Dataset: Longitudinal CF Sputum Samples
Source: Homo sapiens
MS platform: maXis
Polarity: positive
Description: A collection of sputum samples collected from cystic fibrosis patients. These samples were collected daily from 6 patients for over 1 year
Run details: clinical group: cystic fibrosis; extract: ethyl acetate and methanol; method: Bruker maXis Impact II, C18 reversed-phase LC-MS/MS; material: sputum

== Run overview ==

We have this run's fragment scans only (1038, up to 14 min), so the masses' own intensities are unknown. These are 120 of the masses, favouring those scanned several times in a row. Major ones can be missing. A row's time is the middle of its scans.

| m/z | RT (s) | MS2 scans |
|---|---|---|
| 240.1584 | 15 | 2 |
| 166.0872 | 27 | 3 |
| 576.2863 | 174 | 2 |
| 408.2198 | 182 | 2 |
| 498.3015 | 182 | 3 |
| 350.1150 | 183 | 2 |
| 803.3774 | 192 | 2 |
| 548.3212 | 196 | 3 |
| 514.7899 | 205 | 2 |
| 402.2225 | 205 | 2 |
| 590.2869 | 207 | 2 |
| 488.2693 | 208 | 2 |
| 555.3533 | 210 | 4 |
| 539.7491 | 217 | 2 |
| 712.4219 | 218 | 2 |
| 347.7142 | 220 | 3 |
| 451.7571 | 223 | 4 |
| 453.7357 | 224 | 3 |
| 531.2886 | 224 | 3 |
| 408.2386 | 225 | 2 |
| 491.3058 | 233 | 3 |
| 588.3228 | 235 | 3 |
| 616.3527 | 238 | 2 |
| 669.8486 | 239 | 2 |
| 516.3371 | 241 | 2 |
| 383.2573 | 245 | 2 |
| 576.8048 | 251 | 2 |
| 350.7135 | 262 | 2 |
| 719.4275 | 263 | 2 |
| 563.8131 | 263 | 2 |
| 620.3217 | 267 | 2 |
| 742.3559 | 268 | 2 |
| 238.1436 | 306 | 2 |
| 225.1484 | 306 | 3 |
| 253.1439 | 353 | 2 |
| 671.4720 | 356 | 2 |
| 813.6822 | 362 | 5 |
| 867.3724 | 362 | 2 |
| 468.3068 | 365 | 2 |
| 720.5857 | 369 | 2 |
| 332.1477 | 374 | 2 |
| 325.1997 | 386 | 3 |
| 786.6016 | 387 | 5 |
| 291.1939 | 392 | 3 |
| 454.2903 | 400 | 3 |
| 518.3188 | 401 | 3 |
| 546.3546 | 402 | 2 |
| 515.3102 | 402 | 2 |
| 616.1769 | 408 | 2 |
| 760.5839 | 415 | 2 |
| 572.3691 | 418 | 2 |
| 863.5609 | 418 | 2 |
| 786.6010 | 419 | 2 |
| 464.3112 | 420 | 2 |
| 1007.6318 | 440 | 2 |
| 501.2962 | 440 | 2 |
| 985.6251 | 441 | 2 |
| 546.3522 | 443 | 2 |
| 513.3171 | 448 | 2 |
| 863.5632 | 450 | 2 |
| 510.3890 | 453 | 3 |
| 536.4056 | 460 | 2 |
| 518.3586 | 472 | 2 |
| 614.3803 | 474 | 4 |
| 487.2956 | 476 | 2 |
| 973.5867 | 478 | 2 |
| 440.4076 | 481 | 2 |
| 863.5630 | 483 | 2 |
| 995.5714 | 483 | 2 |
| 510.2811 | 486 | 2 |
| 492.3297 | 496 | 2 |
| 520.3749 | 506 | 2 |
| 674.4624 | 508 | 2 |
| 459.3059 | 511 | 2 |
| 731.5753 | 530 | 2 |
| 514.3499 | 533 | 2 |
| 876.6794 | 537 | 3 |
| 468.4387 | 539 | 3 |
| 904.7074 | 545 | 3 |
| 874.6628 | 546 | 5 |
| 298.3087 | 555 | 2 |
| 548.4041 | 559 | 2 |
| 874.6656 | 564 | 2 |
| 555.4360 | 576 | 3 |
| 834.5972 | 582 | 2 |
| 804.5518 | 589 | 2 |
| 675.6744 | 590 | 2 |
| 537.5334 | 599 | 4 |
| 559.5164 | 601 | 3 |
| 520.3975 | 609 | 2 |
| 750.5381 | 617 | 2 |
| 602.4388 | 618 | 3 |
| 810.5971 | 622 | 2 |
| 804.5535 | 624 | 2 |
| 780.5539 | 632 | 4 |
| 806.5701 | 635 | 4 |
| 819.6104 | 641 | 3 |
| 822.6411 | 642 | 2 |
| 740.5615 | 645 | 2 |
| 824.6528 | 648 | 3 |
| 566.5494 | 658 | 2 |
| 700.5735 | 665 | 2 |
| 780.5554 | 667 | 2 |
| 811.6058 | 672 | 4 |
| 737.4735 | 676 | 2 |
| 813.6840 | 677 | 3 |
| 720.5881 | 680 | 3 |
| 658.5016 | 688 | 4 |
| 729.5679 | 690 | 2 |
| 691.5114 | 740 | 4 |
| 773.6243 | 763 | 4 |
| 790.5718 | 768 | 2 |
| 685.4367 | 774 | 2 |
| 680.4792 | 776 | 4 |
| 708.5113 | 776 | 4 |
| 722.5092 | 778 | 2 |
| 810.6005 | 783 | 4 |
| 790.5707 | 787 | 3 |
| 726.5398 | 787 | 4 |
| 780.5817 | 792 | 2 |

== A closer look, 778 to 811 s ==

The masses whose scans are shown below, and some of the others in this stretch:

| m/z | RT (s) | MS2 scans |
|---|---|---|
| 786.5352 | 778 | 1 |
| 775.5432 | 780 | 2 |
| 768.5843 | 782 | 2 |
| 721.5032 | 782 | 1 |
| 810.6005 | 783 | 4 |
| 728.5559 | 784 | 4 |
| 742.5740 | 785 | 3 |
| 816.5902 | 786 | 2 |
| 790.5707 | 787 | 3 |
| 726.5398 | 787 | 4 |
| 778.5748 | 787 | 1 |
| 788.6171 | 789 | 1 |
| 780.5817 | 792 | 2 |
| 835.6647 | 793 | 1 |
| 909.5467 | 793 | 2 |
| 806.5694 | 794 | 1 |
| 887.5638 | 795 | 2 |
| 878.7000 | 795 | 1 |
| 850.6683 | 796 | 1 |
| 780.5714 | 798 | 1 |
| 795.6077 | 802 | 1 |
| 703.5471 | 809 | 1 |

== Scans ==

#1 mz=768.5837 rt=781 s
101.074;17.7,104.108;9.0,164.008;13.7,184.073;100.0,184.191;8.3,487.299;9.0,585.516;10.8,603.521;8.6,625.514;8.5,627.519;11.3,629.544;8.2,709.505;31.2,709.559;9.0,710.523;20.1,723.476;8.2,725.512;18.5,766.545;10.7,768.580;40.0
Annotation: A weak lead: PC O-36:4, C44H82NO7P, [M+H]+.
Peaks: 768.580: precursor; 184.073: C5H15NO4P+

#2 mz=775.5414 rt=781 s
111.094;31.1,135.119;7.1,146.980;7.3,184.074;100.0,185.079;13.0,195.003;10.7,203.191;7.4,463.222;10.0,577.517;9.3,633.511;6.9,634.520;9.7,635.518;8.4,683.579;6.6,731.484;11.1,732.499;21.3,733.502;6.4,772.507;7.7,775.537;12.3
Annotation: Tentative composition C45H77NO7P+. The selected precursor is its M+1 isotope peak.

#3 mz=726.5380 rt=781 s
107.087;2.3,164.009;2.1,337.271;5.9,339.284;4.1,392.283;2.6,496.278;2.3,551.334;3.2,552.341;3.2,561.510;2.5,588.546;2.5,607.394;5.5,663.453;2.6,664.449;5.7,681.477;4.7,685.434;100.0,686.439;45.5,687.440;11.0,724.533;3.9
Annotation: The ion is C41H77NO7P+. This scan alone may not settle the call. Much of the strong signal is not assigned to this ion.

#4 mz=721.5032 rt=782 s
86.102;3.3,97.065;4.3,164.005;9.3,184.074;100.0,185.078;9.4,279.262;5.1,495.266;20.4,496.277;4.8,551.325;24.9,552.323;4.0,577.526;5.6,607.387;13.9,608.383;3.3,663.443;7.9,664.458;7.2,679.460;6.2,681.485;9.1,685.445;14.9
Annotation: Tentative composition C44H70N2O4P+. This ion alone may not settle the call.
Peaks: 679.460: C41H64N2O4P+ (C3H6 lost); 607.387: C38H56O4P+; 552.323: C33H47NO4P+; 551.325: C34H48O4P+; 495.266: C30H40O4P+; 97.065: C6H9O+

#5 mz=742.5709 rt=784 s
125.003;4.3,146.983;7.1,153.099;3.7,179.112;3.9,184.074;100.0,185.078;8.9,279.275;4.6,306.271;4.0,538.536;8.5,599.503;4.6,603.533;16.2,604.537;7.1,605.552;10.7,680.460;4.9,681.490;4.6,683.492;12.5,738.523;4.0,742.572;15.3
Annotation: Likely formula C42H80NO7P ([M+H]+, ion C42H81NO7P+). Class: Glycerophospholipids.
Peaks: 742.572: precursor; 605.552: C39H73O4+; 603.533: C39H71O4+; 599.503: C39H67O4+; 538.536: C38H68N+; 146.983: C4H4O4P+

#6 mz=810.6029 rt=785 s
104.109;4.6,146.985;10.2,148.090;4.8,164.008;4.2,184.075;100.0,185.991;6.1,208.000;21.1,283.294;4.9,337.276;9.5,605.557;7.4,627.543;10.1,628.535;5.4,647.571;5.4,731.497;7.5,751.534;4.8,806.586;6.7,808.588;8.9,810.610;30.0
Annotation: Likely the lipid PC 38:4 (C46H84NO8P, [M+H]+).
Peaks: 627.543: C38H76O4P+; 208.000: C5H7NO6P+; 184.075: C12H10NO+; 146.985: C4H4O4P+

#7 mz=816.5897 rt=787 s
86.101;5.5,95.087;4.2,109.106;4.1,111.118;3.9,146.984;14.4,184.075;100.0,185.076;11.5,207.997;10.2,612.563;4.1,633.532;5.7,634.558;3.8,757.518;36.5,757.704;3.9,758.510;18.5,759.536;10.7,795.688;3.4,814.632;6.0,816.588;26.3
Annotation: Tentative composition C46H84NNaO7P+. Class: Glycerophospholipids.
Peaks: 816.588: precursor; 758.510: C42H74NNaO7P+ (C4H10 lost); 757.518: C43H75NaO7P+ (C3H9N lost); 207.997: C3H8NNaO6P+; 184.075: C12H10NO+; 146.984: C4H4O4P+

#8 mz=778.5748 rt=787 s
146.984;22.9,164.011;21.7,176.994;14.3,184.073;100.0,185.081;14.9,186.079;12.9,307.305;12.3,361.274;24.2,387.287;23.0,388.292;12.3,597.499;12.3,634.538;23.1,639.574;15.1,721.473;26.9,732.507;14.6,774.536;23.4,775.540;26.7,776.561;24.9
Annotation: Tentative composition C45H81NO7P+.
Peaks: 639.574: C43H75O3+; 387.287: C25H39O3+; 361.274: C23H37O3+; 185.081: C9H13O4+; 184.073: C5H15NO4P+; 176.994: C5H6O5P+; 164.011: C4H7NO4P+; 146.984: C4H4O4P+

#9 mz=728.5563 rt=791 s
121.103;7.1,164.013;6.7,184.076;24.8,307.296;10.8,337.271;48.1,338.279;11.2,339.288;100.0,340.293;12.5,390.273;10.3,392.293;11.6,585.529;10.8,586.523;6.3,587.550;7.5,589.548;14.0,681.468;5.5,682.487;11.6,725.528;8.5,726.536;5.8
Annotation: Likely the lipid PE O-36:3 (C41H78NO7P, [M+H]+).
Peaks: 587.550: C36H76O3P+; 390.273: C20H41NO4P+; 339.288: C21H39O3+; 338.279: C17H41NO3P+; 337.271: C21H37O3+; 184.076: C12H10NO+

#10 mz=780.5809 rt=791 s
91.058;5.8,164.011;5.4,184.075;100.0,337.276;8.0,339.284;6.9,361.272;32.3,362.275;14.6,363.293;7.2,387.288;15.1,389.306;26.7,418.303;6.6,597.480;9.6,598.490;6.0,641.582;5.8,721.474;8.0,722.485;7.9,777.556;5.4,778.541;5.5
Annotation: Tentative composition C45H83NO7P+.
Peaks: 598.490: C35H69NO4P+; 597.480: C32H70O7P+; 389.306: C25H41O3+; 387.288: C25H39O3+; 361.272: C23H37O3+

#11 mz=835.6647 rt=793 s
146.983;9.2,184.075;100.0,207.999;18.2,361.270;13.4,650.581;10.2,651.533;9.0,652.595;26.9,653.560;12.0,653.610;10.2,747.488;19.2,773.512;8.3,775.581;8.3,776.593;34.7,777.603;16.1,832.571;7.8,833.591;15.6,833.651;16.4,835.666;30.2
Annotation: Tentative composition C49H92N2O6P+. Class: Sphingolipids.
Peaks: 835.666: precursor; 776.593: C46H83NO6P+ (C3H9N lost); 207.999: C5H7NO6P+; 184.075: C12H10NO+; 146.983: C4H4O4P+

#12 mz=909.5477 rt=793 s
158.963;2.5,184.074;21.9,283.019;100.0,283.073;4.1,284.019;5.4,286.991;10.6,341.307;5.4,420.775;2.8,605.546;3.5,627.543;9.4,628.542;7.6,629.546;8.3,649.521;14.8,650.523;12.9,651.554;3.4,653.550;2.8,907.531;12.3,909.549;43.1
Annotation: A weak lead: PI 38:4, C47H83O13P, [M+Na]+.
Peaks: 909.549: precursor; 286.991: C8H9NaO8P+

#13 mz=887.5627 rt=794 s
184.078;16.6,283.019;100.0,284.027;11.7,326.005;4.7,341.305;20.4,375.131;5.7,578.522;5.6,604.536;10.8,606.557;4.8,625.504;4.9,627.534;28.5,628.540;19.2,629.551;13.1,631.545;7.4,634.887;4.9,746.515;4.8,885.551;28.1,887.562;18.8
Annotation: A weak lead: PI 38:4, C47H83O13P, [M+H]+. This scan alone may not settle the call.
Peaks: 887.562: precursor; 629.551: C41H73O4+; 627.534: C41H71O4+; 341.305: C21H41O3+; 283.019: C8H12O9P+

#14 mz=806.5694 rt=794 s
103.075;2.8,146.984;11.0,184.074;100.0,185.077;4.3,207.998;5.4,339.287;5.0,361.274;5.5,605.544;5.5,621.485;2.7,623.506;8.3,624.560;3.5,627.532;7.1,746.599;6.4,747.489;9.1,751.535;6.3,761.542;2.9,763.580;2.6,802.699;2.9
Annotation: Likely formula C46H80NO8P ([M+H]+, ion C46H81NO8P+). Class: Glycerophospholipids.
Peaks: 747.489: C43H72O8P+ (C3H9N lost); 627.532: C41H71O4+; 361.274: C23H37O3+; 339.287: C21H39O3+; 207.998: C5H7NO6P+; 146.984: C4H4O4P+

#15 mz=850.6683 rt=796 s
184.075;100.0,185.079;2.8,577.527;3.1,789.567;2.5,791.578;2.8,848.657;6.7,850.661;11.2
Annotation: Likely formula C50H92NO7P ([M+H]+, ion C50H93NO7P+).
Peaks: 184.075: C12H10NO+

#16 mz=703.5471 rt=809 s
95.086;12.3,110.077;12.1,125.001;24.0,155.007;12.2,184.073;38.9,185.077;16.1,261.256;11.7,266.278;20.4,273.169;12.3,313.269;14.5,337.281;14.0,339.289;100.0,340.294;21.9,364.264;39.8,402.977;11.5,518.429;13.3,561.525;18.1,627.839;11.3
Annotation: Low-mass fragments fit 95.086 C7H11+. No formula scored well. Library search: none.

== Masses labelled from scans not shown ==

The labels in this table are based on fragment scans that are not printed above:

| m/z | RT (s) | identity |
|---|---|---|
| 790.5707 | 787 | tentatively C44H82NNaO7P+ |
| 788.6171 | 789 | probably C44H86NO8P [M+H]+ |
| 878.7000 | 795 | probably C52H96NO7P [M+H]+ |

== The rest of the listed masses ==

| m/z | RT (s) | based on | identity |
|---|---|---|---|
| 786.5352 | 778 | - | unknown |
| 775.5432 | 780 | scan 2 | perhaps an isotope peak of C45H77NO7P+ |
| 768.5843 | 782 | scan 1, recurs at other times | tentatively PC O-36:4, C44H82NO7P [M+H]+ (perhaps background, or a peak's tail) |
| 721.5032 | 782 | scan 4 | tentatively C44H70N2O4P+ |
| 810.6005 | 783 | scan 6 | likely PC 38:4, C46H84NO8P [M+H]+ |
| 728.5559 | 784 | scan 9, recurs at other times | likely PE O-36:3, C41H78NO7P [M+H]+ (perhaps background, or a peak's tail) |
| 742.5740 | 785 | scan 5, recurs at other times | probably C42H80NO7P [M+H]+ (perhaps background, or a peak's tail) |
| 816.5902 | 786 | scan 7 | tentatively C46H84NNaO7P+ |
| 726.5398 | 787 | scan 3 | probably C41H77NO7P+ (the spectrum may be mixed) |
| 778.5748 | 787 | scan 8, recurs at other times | tentatively C45H81NO7P+ (perhaps background, or a peak's tail) |
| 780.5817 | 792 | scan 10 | tentatively C45H83NO7P+ |
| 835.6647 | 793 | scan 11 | tentatively C49H92N2O6P+ |
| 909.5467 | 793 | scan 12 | tentatively PI 38:4, C47H83O13P [M+Na]+ |
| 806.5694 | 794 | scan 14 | probably C46H80NO8P [M+H]+ |
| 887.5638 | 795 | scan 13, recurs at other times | tentatively PI 38:4, C47H83O13P [M+H]+ (perhaps background, or a peak's tail) |
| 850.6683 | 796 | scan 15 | probably C50H92NO7P [M+H]+ |
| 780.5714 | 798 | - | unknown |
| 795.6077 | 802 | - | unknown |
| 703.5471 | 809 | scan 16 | unknown |